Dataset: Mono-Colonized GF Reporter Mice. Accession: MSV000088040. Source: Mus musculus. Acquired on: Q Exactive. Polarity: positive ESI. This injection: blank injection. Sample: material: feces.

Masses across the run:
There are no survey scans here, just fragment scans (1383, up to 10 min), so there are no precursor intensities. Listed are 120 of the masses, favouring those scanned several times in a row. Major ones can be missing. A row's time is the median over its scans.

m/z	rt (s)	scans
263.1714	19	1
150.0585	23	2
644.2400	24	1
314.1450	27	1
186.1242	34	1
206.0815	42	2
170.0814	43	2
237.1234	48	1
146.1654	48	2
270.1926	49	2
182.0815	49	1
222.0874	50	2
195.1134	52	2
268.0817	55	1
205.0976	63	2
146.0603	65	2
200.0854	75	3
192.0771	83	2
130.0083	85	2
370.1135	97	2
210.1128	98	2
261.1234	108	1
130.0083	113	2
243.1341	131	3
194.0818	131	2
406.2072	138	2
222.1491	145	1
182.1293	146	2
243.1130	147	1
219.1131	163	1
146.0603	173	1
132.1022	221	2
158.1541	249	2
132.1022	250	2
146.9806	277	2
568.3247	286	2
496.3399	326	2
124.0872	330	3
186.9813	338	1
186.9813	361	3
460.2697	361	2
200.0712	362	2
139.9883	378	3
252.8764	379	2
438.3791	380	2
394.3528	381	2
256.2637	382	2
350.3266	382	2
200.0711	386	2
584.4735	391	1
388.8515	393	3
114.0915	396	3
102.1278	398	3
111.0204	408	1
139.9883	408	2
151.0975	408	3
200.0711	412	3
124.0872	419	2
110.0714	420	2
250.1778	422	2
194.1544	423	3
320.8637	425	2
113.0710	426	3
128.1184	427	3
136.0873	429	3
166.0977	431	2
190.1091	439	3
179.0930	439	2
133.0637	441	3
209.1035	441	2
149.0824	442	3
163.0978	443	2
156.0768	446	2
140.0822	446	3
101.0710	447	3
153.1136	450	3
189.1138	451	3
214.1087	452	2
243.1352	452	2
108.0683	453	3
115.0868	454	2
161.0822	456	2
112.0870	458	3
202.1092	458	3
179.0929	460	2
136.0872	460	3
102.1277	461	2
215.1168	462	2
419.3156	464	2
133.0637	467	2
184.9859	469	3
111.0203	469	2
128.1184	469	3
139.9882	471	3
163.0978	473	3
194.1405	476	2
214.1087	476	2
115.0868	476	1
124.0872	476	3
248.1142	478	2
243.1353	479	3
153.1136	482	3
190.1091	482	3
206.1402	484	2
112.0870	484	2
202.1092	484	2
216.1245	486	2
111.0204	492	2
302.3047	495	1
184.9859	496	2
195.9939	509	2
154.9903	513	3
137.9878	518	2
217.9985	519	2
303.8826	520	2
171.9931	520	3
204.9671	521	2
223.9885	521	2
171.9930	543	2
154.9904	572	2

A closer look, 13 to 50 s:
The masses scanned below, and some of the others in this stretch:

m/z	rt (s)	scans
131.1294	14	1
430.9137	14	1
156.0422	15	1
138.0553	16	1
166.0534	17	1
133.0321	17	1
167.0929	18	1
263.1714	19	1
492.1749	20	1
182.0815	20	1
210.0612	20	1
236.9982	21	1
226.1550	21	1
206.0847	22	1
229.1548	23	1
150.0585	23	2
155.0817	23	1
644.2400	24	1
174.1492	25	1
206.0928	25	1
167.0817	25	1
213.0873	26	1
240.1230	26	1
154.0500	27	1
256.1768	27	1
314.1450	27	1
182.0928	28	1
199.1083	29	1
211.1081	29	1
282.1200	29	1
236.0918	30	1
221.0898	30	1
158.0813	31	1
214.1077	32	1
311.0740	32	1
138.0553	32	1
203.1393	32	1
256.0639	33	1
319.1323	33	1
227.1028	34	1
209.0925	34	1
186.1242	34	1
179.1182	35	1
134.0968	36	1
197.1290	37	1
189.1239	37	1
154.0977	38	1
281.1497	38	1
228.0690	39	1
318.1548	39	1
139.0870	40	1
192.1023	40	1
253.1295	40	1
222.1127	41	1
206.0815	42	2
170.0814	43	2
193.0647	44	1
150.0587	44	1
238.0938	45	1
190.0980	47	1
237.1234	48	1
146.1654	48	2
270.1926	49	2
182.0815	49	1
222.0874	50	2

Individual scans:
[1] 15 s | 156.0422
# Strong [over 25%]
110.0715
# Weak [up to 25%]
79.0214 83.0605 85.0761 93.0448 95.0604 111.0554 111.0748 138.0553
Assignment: Tentative composition C5H11KNO2+. This ion alone may not settle the call. Some main peaks are unassigned, so the spectrum may be mixed.

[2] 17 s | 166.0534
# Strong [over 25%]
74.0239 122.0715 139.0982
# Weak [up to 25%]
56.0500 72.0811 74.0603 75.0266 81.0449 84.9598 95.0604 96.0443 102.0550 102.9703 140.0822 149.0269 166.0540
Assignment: Tentatively Methionine sulfoxide, C[S+]([O-])CCC(N)C(=O)O (C5H11NO3S, [M+H]+).

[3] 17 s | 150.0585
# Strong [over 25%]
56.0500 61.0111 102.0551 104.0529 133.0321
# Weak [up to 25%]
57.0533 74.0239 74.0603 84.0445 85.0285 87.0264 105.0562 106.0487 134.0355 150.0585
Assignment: C5H11NO2S, seen as [M+H]+. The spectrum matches Methionine, CSCCC(N)C(=O)O (MSI level 2).
Peaks:
  150.0585 = C5H12NO2S+ precursor
  133.0321 = C5H9O2S+
  104.0529 = C4H10NS+
  102.0551 = C4H8NO2+
  87.0264 = C4H7S+
  85.0285 = C4H5O2+
  84.0445 = C4H6NO+
  74.0603 = C3H8NO+
  74.0239 = C2H4NO2+
  61.0111 = C2H5S+
  56.0500 = C3H6N+

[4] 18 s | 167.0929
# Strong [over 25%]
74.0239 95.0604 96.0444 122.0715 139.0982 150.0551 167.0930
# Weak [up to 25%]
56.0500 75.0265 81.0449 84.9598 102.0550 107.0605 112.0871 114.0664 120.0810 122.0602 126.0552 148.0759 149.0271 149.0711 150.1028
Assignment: Ion C7H11N4O+, likely [M+H]+ of C7H10N4O; structure open. (p = 0.82).
Peaks:
  167.0930 = C7H11N4O+ precursor
  139.0982 = C6H11N4+
  122.0715 = C6H8N3+
  114.0664 = C4H8N3O+
  112.0871 = C5H10N3+
  107.0605 = C6H7N2+
  96.0444 = C5H6NO+
  95.0604 = C5H7N2+
  81.0449 = C4H5N2+
  56.0500 = C3H6N+
Candidates for C7H10N4O [M+H]+, with the chance of each:
  4-amino-5-formamidomethyl-2-methylpyrimidine, Cc1ncc(CNC=O)c(N)n1: 0.23
  not listed: 0.77

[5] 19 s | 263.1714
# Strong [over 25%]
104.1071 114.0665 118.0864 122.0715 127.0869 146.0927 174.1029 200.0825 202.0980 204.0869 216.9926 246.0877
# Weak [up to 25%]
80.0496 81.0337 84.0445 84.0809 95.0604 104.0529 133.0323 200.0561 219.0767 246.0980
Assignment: Tentative composition C10H23N4O4+. This ion alone may not settle the call. (p = 0.80).
Peaks:
  174.1029 = C10H12N3+
  146.0927 = C5H12N3O2+
  127.0869 = C6H11N2O+
  122.0715 = C6H8N3+
  118.0864 = C5H12NO2+
  114.0665 = C4H8N3O+
  104.1071 = C5H14NO+
  95.0604 = C5H7N2+
  84.0809 = C5H10N+
  84.0445 = C4H6NO+
  81.0337 = C5H5O+
  80.0496 = C5H6N+

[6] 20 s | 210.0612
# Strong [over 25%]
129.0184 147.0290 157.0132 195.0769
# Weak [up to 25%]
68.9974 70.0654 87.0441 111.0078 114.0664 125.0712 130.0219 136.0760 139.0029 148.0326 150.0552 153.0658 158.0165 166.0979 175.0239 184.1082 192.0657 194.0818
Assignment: [M+NH4]+ of C6H8O7, probably Citric acid, O=C(O)CC(O)(CC(=O)O)C(=O)O. (p = 0.88).
Peaks:
  175.0239 = C6H7O6+
  157.0132 = C6H5O5+
  147.0290 = C5H7O5+
  129.0184 = C5H5O4+
  111.0078 = C5H3O3+
Candidates for C6H8O7 [M+NH4]+, with the chance of each:
  Citric acid, O=C(O)CC(O)(CC(=O)O)C(=O)O: 0.88
  not listed: 0.12

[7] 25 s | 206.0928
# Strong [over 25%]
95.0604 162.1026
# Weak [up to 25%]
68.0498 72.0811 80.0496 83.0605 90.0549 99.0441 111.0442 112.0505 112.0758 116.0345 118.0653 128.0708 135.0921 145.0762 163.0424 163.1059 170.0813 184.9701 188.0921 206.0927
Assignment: [M+H]+ of C10H11N3O2, probably 3-(1H-imidazol-5-yl)-2-pyrrol-1-ylpropanoic acid, O=C(O)C(Cc1cnc[nH]1)n1cccc1. (p = 0.74).
Peaks:
  206.0927 = C10H12N3O2+ precursor
  162.1026 = C9H12N3+
  145.0762 = C9H9N2+
  135.0921 = C8H11N2+
  128.0708 = C6H10NO2+
  118.0653 = C8H8N+
  112.0758 = C6H10NO+
  111.0442 = C6H7O2+
  99.0441 = C5H7O2+
  95.0604 = C5H7N2+
  90.0549 = C3H8NO2+
  83.0605 = C4H7N2+
  80.0496 = C5H6N+
  68.0498 = C4H6N+
Candidates for C10H11N3O2 [M+H]+, with the chance of each:
  3-(1H-imidazol-5-yl)-2-pyrrol-1-ylpropanoic acid, O=C(O)C(Cc1cnc[nH]1)n1cccc1: 0.74
  not listed: 0.26

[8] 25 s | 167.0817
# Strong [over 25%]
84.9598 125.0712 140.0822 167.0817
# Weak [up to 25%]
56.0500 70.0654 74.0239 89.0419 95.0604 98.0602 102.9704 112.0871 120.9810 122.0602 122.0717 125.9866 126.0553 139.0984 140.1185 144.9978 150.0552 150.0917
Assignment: Ion C8H11N2O2+, likely [M+H]+ of C8H10N2O2; structure open.

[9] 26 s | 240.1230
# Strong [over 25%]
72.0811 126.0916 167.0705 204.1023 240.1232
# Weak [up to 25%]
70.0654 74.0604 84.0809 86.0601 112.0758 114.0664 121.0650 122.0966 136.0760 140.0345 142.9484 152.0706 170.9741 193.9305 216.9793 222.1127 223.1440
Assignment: The ion is C12H18NO4+. (p = 0.99).
Peaks:
  240.1232 = C12H18NO4+ precursor
  222.1127 = C12H16NO3+
  204.1023 = C12H14NO2+
  167.0705 = C9H11O3+
  152.0706 = C8H10NO2+
  140.0345 = C6H6NO3+
  136.0760 = C8H10NO+
  126.0916 = C7H12NO+
  122.0966 = C8H12N+
  121.0650 = C8H9O+
  112.0758 = C6H10NO+
  86.0601 = C4H8NO+
  84.0809 = C5H10N+
  74.0604 = C3H8NO+
  72.0811 = C4H10N+
  70.0654 = C4H8N+

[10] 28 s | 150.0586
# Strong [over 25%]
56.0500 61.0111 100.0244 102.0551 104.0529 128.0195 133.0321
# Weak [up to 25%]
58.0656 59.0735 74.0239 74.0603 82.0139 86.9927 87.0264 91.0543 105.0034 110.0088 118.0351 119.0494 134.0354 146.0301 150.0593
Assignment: C5H11NO2S, [M+H]+: Methionine or an isomer (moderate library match). CSCCC(N)C(=O)O.
Peaks:
  150.0593 = C5H12NO2S+ precursor
  133.0321 = C5H9O2S+
  104.0529 = C4H10NS+
  102.0551 = C4H8NO2+
  87.0264 = C4H7S+
  74.0603 = C3H8NO+
  74.0239 = C2H4NO2+
  61.0111 = C2H5S+
  56.0500 = C3H6N+

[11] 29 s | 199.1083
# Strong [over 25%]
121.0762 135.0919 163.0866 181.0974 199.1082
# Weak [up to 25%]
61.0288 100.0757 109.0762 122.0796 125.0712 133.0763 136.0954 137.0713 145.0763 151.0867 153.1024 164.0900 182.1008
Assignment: The ion is C9H15N2O3+. (p = 1.00). Class: Diazines.
Peaks:
  199.1082 = C9H15N2O3+ precursor
  181.0974 = C9H13N2O2+
  163.0866 = C9H11N2O+
  151.0867 = C8H11N2O+
  145.0763 = C9H9N2+
  137.0713 = C7H9N2O+
  135.0919 = C8H11N2+
  133.0763 = C8H9N2+
  125.0712 = C6H9N2O+
  121.0762 = C7H9N2+
  109.0762 = C6H9N2+
  100.0757 = C5H10NO+
  61.0288 = C2H5O2+

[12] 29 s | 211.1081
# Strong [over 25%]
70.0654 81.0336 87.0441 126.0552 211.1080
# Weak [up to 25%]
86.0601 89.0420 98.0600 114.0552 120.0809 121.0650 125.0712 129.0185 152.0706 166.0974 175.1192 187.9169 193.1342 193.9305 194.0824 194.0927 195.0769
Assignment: The ion is C10H15N2O3+. (p = 0.98).
Peaks:
  211.1080 = C10H15N2O3+ precursor
  195.0769 = C9H11N2O3+
  194.0824 = C10H12NO3+
  152.0706 = C8H10NO2+
  126.0552 = C6H8NO2+
  125.0712 = C6H9N2O+
  121.0650 = C8H9O+
  120.0809 = C8H10N+
  114.0552 = C5H8NO2+
  98.0600 = C5H8NO+
  87.0441 = C4H7O2+
  86.0601 = C4H8NO+
  81.0336 = C5H5O+
  70.0654 = C4H8N+

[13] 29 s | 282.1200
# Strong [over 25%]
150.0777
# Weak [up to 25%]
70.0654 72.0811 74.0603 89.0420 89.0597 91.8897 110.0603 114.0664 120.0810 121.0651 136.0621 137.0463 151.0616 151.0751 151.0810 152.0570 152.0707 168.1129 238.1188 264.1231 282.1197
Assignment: The ion is C11H16N5O4+. (p = 1.00).
Peaks:
  282.1197 = C11H16N5O4+ precursor
  168.1129 = C8H14N3O+
  152.0707 = C8H10NO2+
  152.0570 = C5H6N5O+
  151.0616 = C6H7N4O+
  150.0777 = C6H8N5+
  137.0463 = C5H5N4O+
  136.0621 = C5H6N5+
  121.0651 = C8H9O+
  120.0810 = C8H10N+
  114.0664 = C4H8N3O+
  70.0654 = C4H8N+

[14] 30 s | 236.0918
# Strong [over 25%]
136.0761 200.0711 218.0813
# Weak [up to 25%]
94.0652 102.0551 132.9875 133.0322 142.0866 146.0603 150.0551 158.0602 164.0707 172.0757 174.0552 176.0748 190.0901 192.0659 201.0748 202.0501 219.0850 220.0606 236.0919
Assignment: Ion C12H14NO4+, likely [M+H]+ of C12H13NO4; structure open. (p = 0.93).
Peaks:
  236.0919 = C12H14NO4+ precursor
  220.0606 = C11H10NO4+
  218.0813 = C12H12NO3+
  202.0501 = C11H8NO3+
  200.0711 = C12H10NO2+
  192.0659 = C10H10NO3+
  174.0552 = C10H8NO2+
  172.0757 = C11H10NO+
  164.0707 = C9H10NO2+
  158.0602 = C10H8NO+
  150.0551 = C8H8NO2+
  146.0603 = C9H8NO+
  136.0761 = C8H10NO+
  102.0551 = C4H8NO2+
  94.0652 = C6H8N+

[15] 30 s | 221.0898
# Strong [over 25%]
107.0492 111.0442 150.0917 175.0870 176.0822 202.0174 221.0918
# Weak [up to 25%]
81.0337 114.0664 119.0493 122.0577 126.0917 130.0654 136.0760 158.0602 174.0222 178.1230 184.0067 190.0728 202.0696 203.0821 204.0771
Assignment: Fragments with one fitting formula: 150.0917 C9H12NO+, 136.0760 C8H10NO+, 126.0917 C7H12NO+, 114.0664 C4H8N3O+, 111.0442 C6H7O2+, 107.0492 C7H7O+, 81.0337 C5H5O+. Possible markers: 136.0760 (tyrosine immonium). No confident formula. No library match.

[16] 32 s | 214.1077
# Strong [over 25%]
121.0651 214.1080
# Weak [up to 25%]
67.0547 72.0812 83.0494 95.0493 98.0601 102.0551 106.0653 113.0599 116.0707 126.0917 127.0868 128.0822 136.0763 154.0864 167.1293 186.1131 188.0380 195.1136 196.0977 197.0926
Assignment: The ion is C10H16NO4+. (p = 0.99).
Peaks:
  214.1080 = C10H16NO4+ precursor
  196.0977 = C10H14NO3+
  186.1131 = C9H16NO3+
  154.0864 = C8H12NO2+
  136.0763 = C8H10NO+
  126.0917 = C7H12NO+
  121.0651 = C8H9O+
  116.0707 = C5H10NO2+
  113.0599 = C6H9O2+
  106.0653 = C7H8N+
  102.0551 = C4H8NO2+
  98.0601 = C5H8NO+
  95.0493 = C6H7O+
  83.0494 = C5H7O+
  72.0812 = C4H10N+
  67.0547 = C5H7+

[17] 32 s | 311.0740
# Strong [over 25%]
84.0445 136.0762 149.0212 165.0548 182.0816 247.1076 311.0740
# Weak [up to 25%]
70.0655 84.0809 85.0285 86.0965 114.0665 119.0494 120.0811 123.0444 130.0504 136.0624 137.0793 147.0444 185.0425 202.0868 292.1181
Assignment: Neutral losses: C6H10O5 to 149.0212. Fragments with one fitting formula: 136.0762 C8H10NO+, 130.0504 C5H8NO3+, 123.0444 C7H7O2+, 120.0811 C8H10N+, 114.0665 C4H8N3O+, 86.0965 C5H12N+, 85.0285 C4H5O2+, 84.0809 C5H10N+, 84.0445 C4H6NO+, 70.0655 C4H8N+. Possible markers: 136.0762 (tyrosine immonium), 84.0445 (glutamate or glutamine fragment), 70.0655 (proline immonium). No confident formula. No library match.

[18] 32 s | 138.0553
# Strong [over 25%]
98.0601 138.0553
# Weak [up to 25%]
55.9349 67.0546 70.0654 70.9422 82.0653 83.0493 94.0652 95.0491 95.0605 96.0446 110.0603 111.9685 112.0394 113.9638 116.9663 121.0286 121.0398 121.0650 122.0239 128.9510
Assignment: The ion is C7H8NO2+. (p = 0.99).
Peaks:
  138.0553 = C7H8NO2+ precursor
  122.0239 = C6H4NO2+
  121.0286 = C7H5O2+
  112.0394 = C5H6NO2+
  110.0603 = C6H8NO+
  96.0446 = C5H6NO+
  95.0491 = C6H7O+
  94.0652 = C6H8N+
  83.0493 = C5H7O+
  82.0653 = C5H8N+
  67.0546 = C5H7+

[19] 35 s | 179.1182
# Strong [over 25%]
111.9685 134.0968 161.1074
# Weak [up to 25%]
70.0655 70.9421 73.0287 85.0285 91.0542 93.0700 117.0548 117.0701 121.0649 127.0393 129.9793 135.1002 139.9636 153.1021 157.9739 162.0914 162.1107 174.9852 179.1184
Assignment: The ion is C10H15N2O+. (p = 1.00).
Peaks:
  179.1184 = C10H15N2O+ precursor
  162.0914 = C10H12NO+
  161.1074 = C10H13N2+
  134.0968 = C9H12N+
  121.0649 = C8H9O+
  93.0700 = C7H9+

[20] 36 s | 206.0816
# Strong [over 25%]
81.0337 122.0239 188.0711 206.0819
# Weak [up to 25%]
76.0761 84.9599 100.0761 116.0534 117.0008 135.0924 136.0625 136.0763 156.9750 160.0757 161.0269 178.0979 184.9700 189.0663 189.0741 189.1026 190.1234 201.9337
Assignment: Ion C11H12NO3+, likely [M+H]+ of C11H11NO3; structure open. (p = 0.90).
Peaks:
  206.0819 = C11H12NO3+ precursor
  188.0711 = C11H10NO2+
  160.0757 = C10H10NO+
  122.0239 = C6H4NO2+
  81.0337 = C5H5O+

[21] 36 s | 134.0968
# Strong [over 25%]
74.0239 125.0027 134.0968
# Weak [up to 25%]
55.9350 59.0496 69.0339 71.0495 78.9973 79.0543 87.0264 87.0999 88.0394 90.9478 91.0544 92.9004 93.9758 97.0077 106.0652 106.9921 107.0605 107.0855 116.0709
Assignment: Tentative composition C9H12N+. May be an in-source fragment. Some main peaks are unassigned, so the spectrum may be mixed.

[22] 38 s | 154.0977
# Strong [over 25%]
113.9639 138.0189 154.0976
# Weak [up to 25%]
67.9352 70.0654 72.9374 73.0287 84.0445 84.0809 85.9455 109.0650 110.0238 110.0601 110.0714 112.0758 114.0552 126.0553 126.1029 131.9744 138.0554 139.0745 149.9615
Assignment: Tentative composition C7H12N3O+.

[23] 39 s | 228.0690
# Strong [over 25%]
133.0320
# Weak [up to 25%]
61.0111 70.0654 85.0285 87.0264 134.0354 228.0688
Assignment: Tentative composition C10H14NO3S+. (p = 0.70).
Peaks:
  228.0688 = C10H14NO3S+ precursor
  133.0320 = C5H9O2S+
  87.0264 = C4H7S+
  70.0654 = C4H8N+
  61.0111 = C2H5S+
Candidates for C10H14NO3S [M]+, with the chance of each:
  CSCCC(C(=O)O)[n+]1cccc(O)c1 (in silico): 0.17
  not listed: 0.83

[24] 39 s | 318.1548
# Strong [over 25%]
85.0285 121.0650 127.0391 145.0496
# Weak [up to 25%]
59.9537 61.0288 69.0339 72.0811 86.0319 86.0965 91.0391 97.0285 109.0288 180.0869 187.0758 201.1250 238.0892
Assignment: The ion is C14H24NO7+. (p = 1.00).
Peaks:
  187.0758 = C12H11O2+
  180.0869 = C6H14NO5+
  145.0496 = C6H9O4+
  127.0391 = C6H7O3+
  121.0650 = C8H9O+
  109.0288 = C6H5O2+
  97.0285 = C5H5O2+
  91.0391 = C3H7O3+
  85.0285 = C4H5O2+
  69.0339 = C4H5O+
  61.0288 = C2H5O2+

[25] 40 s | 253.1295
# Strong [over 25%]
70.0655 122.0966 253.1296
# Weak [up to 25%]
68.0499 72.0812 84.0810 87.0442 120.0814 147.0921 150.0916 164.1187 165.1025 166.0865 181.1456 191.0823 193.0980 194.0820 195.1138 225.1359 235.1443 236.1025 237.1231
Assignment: Ion C11H17N4O3+, likely [M+H]+ of C11H16N4O3; structure open. (p = 0.78).
Peaks:
  253.1296 = C11H17N4O3+ precursor
  236.1025 = C11H14N3O3+
  225.1359 = C10H17N4O2+
  195.1138 = C10H15N2O2+
  194.0820 = C10H12NO3+
  193.0980 = C10H13N2O2+
  191.0823 = C10H11N2O2+
  181.1456 = C9H17N4+
  166.0865 = C9H12NO2+
  165.1025 = C9H13N2O+
  164.1187 = C9H14N3+
  150.0916 = C9H12NO+
  147.0921 = C9H11N2+
  122.0966 = C8H12N+
  120.0814 = C8H10N+
  87.0442 = C4H7O2+
  84.0810 = C5H10N+
  72.0812 = C4H10N+
  70.0655 = C4H8N+
  68.0499 = C4H6N+

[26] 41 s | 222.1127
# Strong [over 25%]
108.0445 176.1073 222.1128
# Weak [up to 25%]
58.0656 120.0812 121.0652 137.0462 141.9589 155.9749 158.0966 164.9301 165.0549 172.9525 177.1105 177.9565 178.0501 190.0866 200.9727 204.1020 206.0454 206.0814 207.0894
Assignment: Ion C12H16NO3+, likely [M+H]+ of C12H15NO3; structure open. (p = 0.94).
Peaks:
  222.1128 = C12H16NO3+ precursor
  206.0814 = C11H12NO3+
  204.1020 = C12H14NO2+
  190.0866 = C11H12NO2+
  178.0501 = C9H8NO3+
  176.1073 = C11H14NO+
  165.0549 = C9H9O3+
  158.0966 = C11H12N+
  121.0652 = C8H9O+
  120.0812 = C8H10N+
  108.0445 = C6H6NO+
  58.0656 = C3H8N+
Candidates for C12H15NO3 [M+H]+, with the chance of each:
  2-(2-oxopropylamino)-3-phenylpropanoic acid, CC(=O)CNC(Cc1ccccc1)C(=O)O: 0.10
  2-(cyclopropylamino)-3-(4-hydroxyphenyl)propanoic acid, O=C(O)C(Cc1ccc(O)cc1)NC1CC1: 0.05
  not listed: 0.85

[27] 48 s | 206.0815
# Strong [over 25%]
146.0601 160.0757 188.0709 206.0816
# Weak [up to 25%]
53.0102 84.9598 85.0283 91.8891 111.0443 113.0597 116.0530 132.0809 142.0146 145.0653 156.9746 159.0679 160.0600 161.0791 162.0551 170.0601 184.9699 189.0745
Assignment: Ion C11H12NO3+, likely [M+H]+ of C11H11NO3; structure open. (p = 0.90).
Peaks:
  206.0816 = C11H12NO3+ precursor
  188.0709 = C11H10NO2+
  170.0601 = C11H8NO+
  162.0551 = C9H8NO2+
  160.0757 = C10H10NO+
  159.0679 = C10H9NO+•
  146.0601 = C9H8NO+
  145.0653 = C10H9O+
  132.0809 = C9H10N+
  113.0597 = C6H9O2+
  111.0443 = C6H7O2+
  85.0283 = C4H5O2+

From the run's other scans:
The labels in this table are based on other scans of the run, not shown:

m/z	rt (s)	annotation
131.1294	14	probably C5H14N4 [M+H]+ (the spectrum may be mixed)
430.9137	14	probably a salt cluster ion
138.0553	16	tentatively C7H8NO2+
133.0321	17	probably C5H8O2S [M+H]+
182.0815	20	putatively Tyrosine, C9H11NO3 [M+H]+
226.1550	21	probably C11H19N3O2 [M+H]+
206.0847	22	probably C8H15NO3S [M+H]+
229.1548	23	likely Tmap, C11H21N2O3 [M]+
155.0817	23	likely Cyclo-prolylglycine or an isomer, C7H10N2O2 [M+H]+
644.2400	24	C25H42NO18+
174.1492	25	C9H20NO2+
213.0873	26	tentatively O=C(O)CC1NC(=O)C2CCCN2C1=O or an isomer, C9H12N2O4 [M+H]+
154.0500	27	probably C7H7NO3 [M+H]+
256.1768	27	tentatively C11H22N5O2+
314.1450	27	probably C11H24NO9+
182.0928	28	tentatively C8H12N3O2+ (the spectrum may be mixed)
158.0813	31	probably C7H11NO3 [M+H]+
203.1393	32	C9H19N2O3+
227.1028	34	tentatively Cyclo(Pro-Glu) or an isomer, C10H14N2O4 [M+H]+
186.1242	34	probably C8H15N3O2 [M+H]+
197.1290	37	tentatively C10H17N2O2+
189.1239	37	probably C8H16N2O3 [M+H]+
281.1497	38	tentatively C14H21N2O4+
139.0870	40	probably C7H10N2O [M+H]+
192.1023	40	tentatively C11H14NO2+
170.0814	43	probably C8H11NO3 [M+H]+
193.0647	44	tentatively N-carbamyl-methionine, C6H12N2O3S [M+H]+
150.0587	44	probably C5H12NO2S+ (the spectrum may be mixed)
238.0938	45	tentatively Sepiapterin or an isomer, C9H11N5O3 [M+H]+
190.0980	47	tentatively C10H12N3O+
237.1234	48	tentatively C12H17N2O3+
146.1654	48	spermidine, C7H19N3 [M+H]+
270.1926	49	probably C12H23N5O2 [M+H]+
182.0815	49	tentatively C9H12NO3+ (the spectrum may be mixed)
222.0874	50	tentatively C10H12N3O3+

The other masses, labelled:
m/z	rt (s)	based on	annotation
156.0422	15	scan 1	tentatively C5H11KNO2+ (the spectrum may be mixed)
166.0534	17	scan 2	tentatively Methionine sulfoxide, C5H11NO3S [M+H]+
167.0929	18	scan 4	probably C7H10N4O [M+H]+
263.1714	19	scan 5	tentatively C10H23N4O4+
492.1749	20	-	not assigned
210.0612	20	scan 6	likely Citric acid, C6H8O7 [M+NH4]+
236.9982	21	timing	probably [M+2Na-H]+ of the molecule that gives 210.0612 (likely Citric acid)
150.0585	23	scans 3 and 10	putatively Methionine, C5H11NO2S [M+H]+
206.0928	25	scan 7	likely 3-(1H-imidazol-5-yl)-2-pyrrol-1-ylpropanoic acid, C10H11N3O2 [M+H]+
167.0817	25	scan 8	probably C8H10N2O2 [M+H]+
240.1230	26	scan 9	C12H18NO4+
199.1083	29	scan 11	C9H15N2O3+
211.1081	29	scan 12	C10H15N2O3+
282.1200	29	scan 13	C11H16N5O4+
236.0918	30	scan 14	probably C12H13NO4 [M+H]+
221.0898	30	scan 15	not assigned
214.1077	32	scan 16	C10H16NO4+
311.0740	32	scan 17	not assigned
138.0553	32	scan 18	C7H8NO2+
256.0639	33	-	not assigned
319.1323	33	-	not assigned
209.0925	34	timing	probably [M+H-H2O]+ of the molecule that gives 227.1028 (tentatively Cyclo(Pro-Glu) or an isomer)
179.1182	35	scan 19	C10H15N2O+
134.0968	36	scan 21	tentatively C9H12N+ (the spectrum may be mixed)
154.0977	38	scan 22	tentatively C7H12N3O+
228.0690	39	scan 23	tentatively C10H14NO3S+
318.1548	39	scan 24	C14H24NO7+
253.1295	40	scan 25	probably C11H16N4O3 [M+H]+
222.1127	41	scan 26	probably C12H15NO3 [M+H]+
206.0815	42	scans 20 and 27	probably C11H11NO3 [M+H]+

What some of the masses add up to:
- At 20 s, 2 masses probably come from one molecule, likely Citric acid (C6H8O7): 210.0612 [M+NH4]+ and 236.9982 [M+2Na-H]+.
- At 34 s, 2 masses probably come from one molecule, tentatively Cyclo(Pro-Glu) or an isomer (C10H14N2O4): 227.1028 [M+H]+ and 209.0925 [M+H-H2O]+.